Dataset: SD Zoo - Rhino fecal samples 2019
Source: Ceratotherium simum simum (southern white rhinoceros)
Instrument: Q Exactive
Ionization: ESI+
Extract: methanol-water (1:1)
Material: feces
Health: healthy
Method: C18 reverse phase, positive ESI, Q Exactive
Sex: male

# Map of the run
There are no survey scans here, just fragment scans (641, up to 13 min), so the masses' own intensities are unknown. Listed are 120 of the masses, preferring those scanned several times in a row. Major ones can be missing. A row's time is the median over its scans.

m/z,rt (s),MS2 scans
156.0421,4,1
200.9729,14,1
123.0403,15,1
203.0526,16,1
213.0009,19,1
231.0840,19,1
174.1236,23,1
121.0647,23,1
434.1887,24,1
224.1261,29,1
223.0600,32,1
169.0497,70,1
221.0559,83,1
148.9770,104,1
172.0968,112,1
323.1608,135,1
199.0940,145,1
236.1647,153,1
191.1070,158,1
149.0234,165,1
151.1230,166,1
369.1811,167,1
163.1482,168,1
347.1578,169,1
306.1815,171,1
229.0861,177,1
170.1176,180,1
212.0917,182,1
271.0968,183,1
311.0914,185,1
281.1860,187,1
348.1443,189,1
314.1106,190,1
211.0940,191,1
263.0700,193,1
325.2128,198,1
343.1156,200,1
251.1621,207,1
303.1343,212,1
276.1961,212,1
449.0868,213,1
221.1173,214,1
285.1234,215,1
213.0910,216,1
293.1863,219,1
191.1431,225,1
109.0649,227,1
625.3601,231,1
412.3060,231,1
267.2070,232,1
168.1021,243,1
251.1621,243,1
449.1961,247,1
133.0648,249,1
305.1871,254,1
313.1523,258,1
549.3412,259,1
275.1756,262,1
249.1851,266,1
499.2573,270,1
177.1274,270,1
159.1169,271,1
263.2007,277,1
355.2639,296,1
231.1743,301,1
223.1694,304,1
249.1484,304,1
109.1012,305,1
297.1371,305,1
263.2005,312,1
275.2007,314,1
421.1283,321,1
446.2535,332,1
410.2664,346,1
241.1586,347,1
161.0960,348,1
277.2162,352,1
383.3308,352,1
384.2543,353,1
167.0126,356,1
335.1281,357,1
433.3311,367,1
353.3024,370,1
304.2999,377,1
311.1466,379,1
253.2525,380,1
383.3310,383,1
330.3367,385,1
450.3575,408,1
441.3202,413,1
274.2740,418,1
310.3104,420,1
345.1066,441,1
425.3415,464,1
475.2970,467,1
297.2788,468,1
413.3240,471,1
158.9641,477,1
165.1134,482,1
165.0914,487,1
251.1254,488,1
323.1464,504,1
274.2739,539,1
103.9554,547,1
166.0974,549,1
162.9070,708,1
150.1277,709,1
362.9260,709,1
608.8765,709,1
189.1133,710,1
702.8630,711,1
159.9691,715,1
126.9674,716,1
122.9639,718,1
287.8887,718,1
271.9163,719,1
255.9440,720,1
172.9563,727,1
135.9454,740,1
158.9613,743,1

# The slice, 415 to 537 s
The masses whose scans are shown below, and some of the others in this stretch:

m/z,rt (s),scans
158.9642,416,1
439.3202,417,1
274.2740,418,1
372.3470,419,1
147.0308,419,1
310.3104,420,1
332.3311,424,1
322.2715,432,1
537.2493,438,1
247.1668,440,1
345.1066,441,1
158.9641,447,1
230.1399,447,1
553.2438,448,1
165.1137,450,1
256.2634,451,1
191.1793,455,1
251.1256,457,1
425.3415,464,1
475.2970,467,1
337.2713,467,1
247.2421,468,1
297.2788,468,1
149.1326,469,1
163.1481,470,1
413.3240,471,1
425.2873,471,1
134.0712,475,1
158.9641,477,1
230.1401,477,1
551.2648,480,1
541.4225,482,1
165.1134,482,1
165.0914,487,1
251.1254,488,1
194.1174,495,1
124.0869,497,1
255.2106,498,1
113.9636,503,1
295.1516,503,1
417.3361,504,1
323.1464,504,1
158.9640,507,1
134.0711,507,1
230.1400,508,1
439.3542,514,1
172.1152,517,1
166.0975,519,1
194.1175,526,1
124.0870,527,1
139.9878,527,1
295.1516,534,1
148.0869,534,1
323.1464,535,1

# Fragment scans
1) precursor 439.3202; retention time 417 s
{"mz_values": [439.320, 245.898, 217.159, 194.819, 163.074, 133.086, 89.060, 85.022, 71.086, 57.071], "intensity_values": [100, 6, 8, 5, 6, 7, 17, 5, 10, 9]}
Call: Ion formula probably C29H43O3+. A better scan would help confirm this.
Peak formulas, by exact mass: 57.071 = C4H9+ | 71.086 = C5H11+ | 217.159 = C15H21O+ | 439.320 = C29H43O3+ (precursor)

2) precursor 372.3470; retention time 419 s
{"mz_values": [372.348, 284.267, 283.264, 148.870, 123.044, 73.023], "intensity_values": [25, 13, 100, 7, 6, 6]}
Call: Composition C22H46NO3+; not identified further.
Peak formulas, by exact mass: 283.264 = C18H35O2+ loss of C4H11NO | 372.348 = C22H46NO3+ (precursor)

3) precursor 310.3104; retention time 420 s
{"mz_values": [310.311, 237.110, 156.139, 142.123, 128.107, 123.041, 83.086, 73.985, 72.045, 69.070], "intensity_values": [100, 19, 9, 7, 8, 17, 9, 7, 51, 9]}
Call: C20H40NO+; most likely C20H39NO as [M+H]+. No structure assigned.
Peak formulas, by exact mass: 69.070 = C5H9+ | 72.045 = C3H6NO+ | 83.086 = C6H11+ | 128.107 = C7H14NO+ loss of C13H26 | 142.123 = C8H16NO+ loss of C12H24 | 156.139 = C9H18NO+ loss of C11H22 | 310.311 = C20H40NO+ (precursor)

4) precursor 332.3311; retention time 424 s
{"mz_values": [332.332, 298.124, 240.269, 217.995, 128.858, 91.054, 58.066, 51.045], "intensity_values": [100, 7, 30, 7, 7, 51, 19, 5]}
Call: [M]+ of C23H42N: Benzyl-dimethyl-tetradecylammonium, CCCCCCCCCCCCCC[N+](C)(C)Cc1ccccc1, or an isomer much like it. Class: Benzene and substituted derivatives.
Peak formulas, by exact mass: 58.066 = C3H8N+ | 91.054 = C7H7+ | 240.269 = C16H34N+ loss of C7H8 | 332.332 = C23H42N+ (precursor)

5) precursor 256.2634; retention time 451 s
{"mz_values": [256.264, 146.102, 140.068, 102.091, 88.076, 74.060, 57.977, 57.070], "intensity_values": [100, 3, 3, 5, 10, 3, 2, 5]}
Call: [M+H]+ of C16H33NO: Palmitamide, CCCCCCCCCCCCCCCC(N)=O, or an isomer much like it. Class: Fatty Acyls.
Peak formulas, by exact mass: 57.070 = C4H9+ loss of C12H25NO | 74.060 = C3H8NO+ loss of C13H26 | 88.076 = C4H10NO+ loss of C12H24 | 102.091 = C5H12NO+ loss of C11H22 | 256.264 = C16H34NO+ (precursor)

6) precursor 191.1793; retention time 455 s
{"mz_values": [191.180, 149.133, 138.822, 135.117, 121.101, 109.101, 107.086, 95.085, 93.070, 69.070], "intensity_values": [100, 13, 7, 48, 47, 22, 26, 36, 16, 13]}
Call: Composition C14H23+; not identified further.
Peak formulas, by exact mass: 69.070 = C5H9+ loss of C9H14 | 93.070 = C7H9+ loss of C7H14 | 95.085 = C7H11+ loss of C7H12 | 107.086 = C8H11+ loss of C6H12 | 109.101 = C8H13+ loss of C6H10 | 121.101 = C9H13+ loss of C5H10 | 135.117 = C10H15+ loss of C4H8 | 149.133 = C11H17+ loss of C3H6 | 191.180 = C14H23+ (precursor)

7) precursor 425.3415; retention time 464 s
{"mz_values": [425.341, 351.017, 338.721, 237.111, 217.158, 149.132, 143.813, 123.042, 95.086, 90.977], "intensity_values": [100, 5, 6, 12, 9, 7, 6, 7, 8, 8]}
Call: Ion formula probably C29H45O2+.

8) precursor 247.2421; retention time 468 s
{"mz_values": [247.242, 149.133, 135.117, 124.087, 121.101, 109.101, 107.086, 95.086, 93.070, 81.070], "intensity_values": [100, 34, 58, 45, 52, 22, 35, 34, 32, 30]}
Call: Composition C18H31+; not identified further.
Peak formulas, by exact mass: 81.070 = C6H9+ loss of C12H22 | 93.070 = C7H9+ loss of C11H22 | 95.086 = C7H11+ loss of C11H20 | 107.086 = C8H11+ loss of C10H20 | 109.101 = C8H13+ loss of C10H18 | 121.101 = C9H13+ loss of C9H18 | 135.117 = C10H15+ loss of C8H16 | 149.133 = C11H17+ loss of C7H14 | 247.242 = C18H31+ (precursor)

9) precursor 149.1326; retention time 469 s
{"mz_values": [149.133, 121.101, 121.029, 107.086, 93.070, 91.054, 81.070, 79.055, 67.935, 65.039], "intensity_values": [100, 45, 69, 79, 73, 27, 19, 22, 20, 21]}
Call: Composition C11H17+; not identified further.
Peak formulas, by exact mass: 65.039 = C5H5+ loss of C6H12 | 79.055 = C6H7+ loss of C5H10 | 81.070 = C6H9+ loss of C5H8 | 91.054 = C7H7+ loss of C4H10 | 93.070 = C7H9+ loss of C4H8 | 107.086 = C8H11+ loss of C3H6 | 121.101 = C9H13+ loss of C2H4 | 149.133 = C11H17+ (precursor)

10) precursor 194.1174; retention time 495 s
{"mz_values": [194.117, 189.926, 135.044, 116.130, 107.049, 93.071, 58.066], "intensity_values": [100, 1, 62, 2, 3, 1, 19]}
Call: Tentatively (4-carboxyphenyl)methyl-trimethylazanium, C[N+](C)(C)Cc1ccc(C(=O)O)cc1 (C11H16NO2, [M]+).
Candidates for C11H16NO2 [M]+, with the chance of each: 58% (4-carboxyphenyl)methyl-trimethylazanium, C[N+](C)(C)Cc1ccc(C(=O)O)cc1 | 6% (3-carboxyphenyl)methyl-trimethylazanium, C[N+](C)(C)Cc1cccc(C(=O)O)c1 | 36% something else
Peak formulas, by exact mass: 58.066 = C3H8N+ loss of C8H8O2 | 107.049 = C7H7O+ loss of C4H9NO | 135.044 = C8H7O2+ loss of C3H9N | 194.117 = C11H16NO2+ (precursor)

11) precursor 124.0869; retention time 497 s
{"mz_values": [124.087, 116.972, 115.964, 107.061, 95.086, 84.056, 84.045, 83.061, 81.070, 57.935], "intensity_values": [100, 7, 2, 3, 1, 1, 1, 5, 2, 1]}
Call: Composition C6H10N3+; not identified further.

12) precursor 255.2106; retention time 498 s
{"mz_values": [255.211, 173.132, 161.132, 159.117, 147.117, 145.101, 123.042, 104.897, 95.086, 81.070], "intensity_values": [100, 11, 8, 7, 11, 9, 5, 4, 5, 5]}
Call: [M+H-2H2O]+ of C19H30O2; a weak lead is androst-5-en-3beta,17beta-diol, CC12CCC(O)CC1=CCC1C2CCC2(C)C(O)CCC12 or something close to it. Class: Steroids and steroid derivatives.
Candidates for C19H30O2 [M+H-2H2O]+, with the chance of each: 38% androst-5-en-3beta,17beta-diol, CC12CCC(O)CC1=CCC1C2CCC2(C)C(O)CCC12 | 13% CC12C=CCC1C1C(O)CC3CC(O)CCC3(C)C1CC2 | 5% Cetadiol, CC12CCC3C(CC=C4CC(O)CCC43C)C1CC(O)C2 | 44% something else
Peak formulas, by exact mass: 81.070 = C6H9+ loss of C13H18 | 95.086 = C7H11+ loss of C12H16 | 145.101 = C11H13+ loss of C8H14 | 147.117 = C11H15+ loss of C8H12 | 159.117 = C12H15+ loss of C7H12 | 161.132 = C12H17+ loss of C7H10 | 173.132 = C13H17+ loss of C6H10 | 255.211 = C19H27+ (precursor)

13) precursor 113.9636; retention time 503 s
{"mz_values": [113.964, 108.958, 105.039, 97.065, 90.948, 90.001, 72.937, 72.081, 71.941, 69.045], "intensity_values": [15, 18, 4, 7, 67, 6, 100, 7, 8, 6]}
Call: Probably not a sample metabolite as such: iron adduct ion, FeC2H4NO+.

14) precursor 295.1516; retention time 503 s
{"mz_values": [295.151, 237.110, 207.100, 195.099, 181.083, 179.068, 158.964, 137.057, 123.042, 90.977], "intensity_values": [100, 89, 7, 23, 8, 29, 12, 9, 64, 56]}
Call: Ion formula probably C14H24NaO5+.
Peak formulas, by exact mass: 123.042 = C5H8NaO2+ loss of C9H16O3 | 137.057 = C6H10NaO2+ loss of C8H14O3 | 179.068 = C8H12NaO3+ loss of C6H12O2 | 181.083 = C8H14NaO3+ loss of C6H10O2 | 195.099 = C9H16NaO3+ loss of C5H8O2 | 207.100 = C10H16NaO3+ loss of C4H8O2 | 237.110 = C11H18NaO4+ loss of C3H6O | 295.151 = C14H24NaO5+ (precursor)

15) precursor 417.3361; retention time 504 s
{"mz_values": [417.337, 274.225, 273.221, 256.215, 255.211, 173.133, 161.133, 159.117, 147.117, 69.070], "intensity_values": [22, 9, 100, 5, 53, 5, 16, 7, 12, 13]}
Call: [M+H]+ of Tigogenin (C27H44O3); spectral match. CC1CCC2(OC1)OC1CC3C4CCC5CC(O)CCC5(C)C4CCC3(C)C1C2C. Belongs to Lipids and lipid-like molecules / Prenol lipids.
Peak formulas, by exact mass: 69.070 = C5H9+ | 147.117 = C11H15+ | 159.117 = C12H15+ | 161.133 = C12H17+ | 173.133 = C13H17+ | 255.211 = C19H27+ loss of C8H18O3 | 273.221 = C19H29O+ loss of C8H16O2 | 417.337 = C27H45O3+ (precursor)

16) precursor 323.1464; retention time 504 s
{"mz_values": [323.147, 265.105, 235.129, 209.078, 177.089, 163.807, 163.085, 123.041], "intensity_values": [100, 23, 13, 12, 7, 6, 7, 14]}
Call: C15H24NaO6+; most likely C15H24O6 as [M+Na]+. No structure assigned.
Peak formulas, by exact mass: 123.041 = C5H8NaO2+ | 177.089 = C9H14NaO2+ loss of C6H10O4 | 209.078 = C9H14NaO4+ loss of C6H10O2 | 265.105 = C12H18NaO5+ loss of C3H6O | 323.147 = C15H24NaO6+ (precursor)

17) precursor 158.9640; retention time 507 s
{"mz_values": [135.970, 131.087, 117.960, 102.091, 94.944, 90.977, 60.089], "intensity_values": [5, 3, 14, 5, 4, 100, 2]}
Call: Likely salt cluster ion.

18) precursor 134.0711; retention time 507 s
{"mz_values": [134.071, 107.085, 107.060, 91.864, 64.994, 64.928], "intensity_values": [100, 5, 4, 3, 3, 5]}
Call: Ion formula probably C7H8N3+. A better scan would help confirm this.

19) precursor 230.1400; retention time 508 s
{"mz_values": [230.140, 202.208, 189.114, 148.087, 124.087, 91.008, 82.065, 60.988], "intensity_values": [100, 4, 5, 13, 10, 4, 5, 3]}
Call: Composition C12H16N5+; not identified further. Class: Diazines.
Peak formulas, by exact mass: 82.065 = C5H8N+ loss of C7H8N4 | 124.087 = C6H10N3+ loss of C6H6N2 | 148.087 = C8H10N3+ loss of C4H6N2 | 189.114 = C10H13N4+ loss of C2H3N | 230.140 = C12H16N5+ (precursor)

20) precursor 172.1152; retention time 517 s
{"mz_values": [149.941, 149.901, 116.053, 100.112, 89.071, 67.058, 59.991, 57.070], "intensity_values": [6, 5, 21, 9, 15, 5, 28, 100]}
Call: C9H18NS+; most likely C9H17NS as [M+H]+. No structure assigned. Class: Isothiocyanates.
Candidates for C9H17NS [M+H]+, with the chance of each: 11% 2-isothiocyanato-2,4,4-trimethylpentane, CC(C)(C)CC(C)(C)N=C=S | 5% CC(C)CCCCCN=C=S (in silico) | 5% 1-isothiocyanato-2,4,4-trimethylpentane, CC(CN=C=S)CC(C)(C)C | 79% something else
Peak formulas, by exact mass: 57.070 = C4H9+ loss of C5H9NS | 59.991 = CH2NS+ loss of C8H16 | 100.112 = C6H14N+ loss of C3H4S | 116.053 = C5H10NS+ loss of C4H8

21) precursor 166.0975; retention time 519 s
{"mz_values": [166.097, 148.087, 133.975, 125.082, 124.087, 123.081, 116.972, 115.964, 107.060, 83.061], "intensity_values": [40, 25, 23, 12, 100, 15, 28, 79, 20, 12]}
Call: C8H12N3O+; most likely C8H11N3O as [M+H]+. No structure assigned.
Peak formulas, by exact mass: 83.061 = C4H7N2+ loss of C4H5NO | 107.060 = C6H7N2+ loss of C2H5NO | 124.087 = C6H10N3+ loss of C2H2O | 148.087 = C8H10N3+ loss of H2O | 166.097 = C8H12N3O+ (precursor)

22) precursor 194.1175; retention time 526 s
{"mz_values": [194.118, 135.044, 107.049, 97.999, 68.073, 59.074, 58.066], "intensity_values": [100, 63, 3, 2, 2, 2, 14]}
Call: Tentatively (4-carboxyphenyl)methyl-trimethylazanium, C[N+](C)(C)Cc1ccc(C(=O)O)cc1 (C11H16NO2, [M]+).
Candidates for C11H16NO2 [M]+, with the chance of each: 58% (4-carboxyphenyl)methyl-trimethylazanium, C[N+](C)(C)Cc1ccc(C(=O)O)cc1 | 6% (3-carboxyphenyl)methyl-trimethylazanium, C[N+](C)(C)Cc1cccc(C(=O)O)c1 | 36% something else
Peak formulas, by exact mass: 58.066 = C3H8N+ loss of C8H8O2 | 107.049 = C7H7O+ loss of C4H9NO | 135.044 = C8H7O2+ loss of C3H9N | 194.118 = C11H16NO2+ (precursor)

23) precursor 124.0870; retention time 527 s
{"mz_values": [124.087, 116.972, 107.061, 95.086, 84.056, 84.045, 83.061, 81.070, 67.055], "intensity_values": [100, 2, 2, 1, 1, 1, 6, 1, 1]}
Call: Composition C6H10N3+; not identified further. Class: Diazines.
Peak formulas, by exact mass: 67.055 = C5H7+ loss of CH3N3 | 83.061 = C4H7N2+ loss of C2H3N | 84.056 = C3H6N3+ loss of C3H4 | 107.061 = C6H7N2+ loss of NH3 | 124.087 = C6H10N3+ (precursor)

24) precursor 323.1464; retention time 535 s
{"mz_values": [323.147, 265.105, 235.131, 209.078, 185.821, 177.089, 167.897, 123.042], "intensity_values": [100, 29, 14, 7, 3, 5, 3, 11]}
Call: C15H24NaO6+; most likely C15H24O6 as [M+Na]+. No structure assigned.
Peak formulas, by exact mass: 123.042 = C5H8NaO2+ | 177.089 = C9H14NaO2+ loss of C6H10O4 | 209.078 = C9H14NaO4+ loss of C6H10O2 | 235.131 = C12H20NaO3+ loss of C3H4O3 | 265.105 = C12H18NaO5+ loss of C3H6O | 323.147 = C15H24NaO6+ (precursor)

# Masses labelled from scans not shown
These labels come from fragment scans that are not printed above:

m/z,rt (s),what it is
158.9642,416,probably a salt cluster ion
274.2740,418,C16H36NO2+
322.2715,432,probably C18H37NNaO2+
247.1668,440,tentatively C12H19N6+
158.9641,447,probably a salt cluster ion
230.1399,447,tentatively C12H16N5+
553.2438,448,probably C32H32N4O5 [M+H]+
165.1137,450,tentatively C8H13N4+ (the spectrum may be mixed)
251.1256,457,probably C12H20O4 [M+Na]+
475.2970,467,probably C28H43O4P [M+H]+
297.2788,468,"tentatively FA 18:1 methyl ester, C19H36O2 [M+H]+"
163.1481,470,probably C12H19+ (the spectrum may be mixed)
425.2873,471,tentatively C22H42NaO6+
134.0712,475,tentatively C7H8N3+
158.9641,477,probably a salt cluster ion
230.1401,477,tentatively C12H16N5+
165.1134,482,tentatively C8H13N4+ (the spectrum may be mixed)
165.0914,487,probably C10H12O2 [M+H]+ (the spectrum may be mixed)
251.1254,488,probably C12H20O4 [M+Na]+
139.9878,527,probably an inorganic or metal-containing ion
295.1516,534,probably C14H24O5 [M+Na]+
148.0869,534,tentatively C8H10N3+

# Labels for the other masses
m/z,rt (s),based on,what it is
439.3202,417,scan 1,tentatively C29H43O3+
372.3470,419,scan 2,C22H46NO3+
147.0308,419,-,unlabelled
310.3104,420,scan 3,probably C20H39NO [M+H]+
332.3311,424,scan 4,"Benzyl-dimethyl-tetradecylammonium or an isomer, C23H42N [M]+, usually a lab contaminant"
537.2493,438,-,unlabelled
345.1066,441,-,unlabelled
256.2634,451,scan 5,"Palmitamide or an isomer, C16H33NO [M+H]+, usually a lab contaminant"
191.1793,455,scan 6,C14H23+
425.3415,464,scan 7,tentatively C29H45O2+
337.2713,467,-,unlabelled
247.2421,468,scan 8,C18H31+
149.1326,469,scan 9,C11H17+
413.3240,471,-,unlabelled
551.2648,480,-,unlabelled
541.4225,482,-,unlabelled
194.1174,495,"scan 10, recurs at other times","tentatively (4-carboxyphenyl)methyl-trimethylazanium, C11H16NO2 [M]+, usually a lab contaminant (perhaps background, or a peak's tail)"
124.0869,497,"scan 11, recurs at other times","probably C6H10N3+ (perhaps background, or a peak's tail)"
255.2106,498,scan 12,"tentatively androst-5-en-3beta,17beta-diol or an isomer, C19H30O2 [M+H-2H2O]+"
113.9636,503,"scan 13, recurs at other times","probably an iron adduct ion (perhaps background, or a peak's tail)"
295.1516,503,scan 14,tentatively C14H24NaO5+
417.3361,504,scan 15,"putatively Tigogenin, C27H44O3 [M+H]+"
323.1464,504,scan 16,probably C15H24O6 [M+Na]+
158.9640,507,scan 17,probably a salt cluster ion
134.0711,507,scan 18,tentatively C7H8N3+
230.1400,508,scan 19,C12H16N5+
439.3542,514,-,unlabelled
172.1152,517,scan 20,probably C9H17NS [M+H]+
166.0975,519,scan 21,probably C8H11N3O [M+H]+
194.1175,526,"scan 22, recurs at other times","tentatively (4-carboxyphenyl)methyl-trimethylazanium, C11H16NO2 [M]+, usually a lab contaminant (perhaps background, or a peak's tail)"
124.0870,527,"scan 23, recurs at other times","C6H10N3+ (perhaps background, or a peak's tail)"
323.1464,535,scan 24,probably C15H24O6 [M+Na]+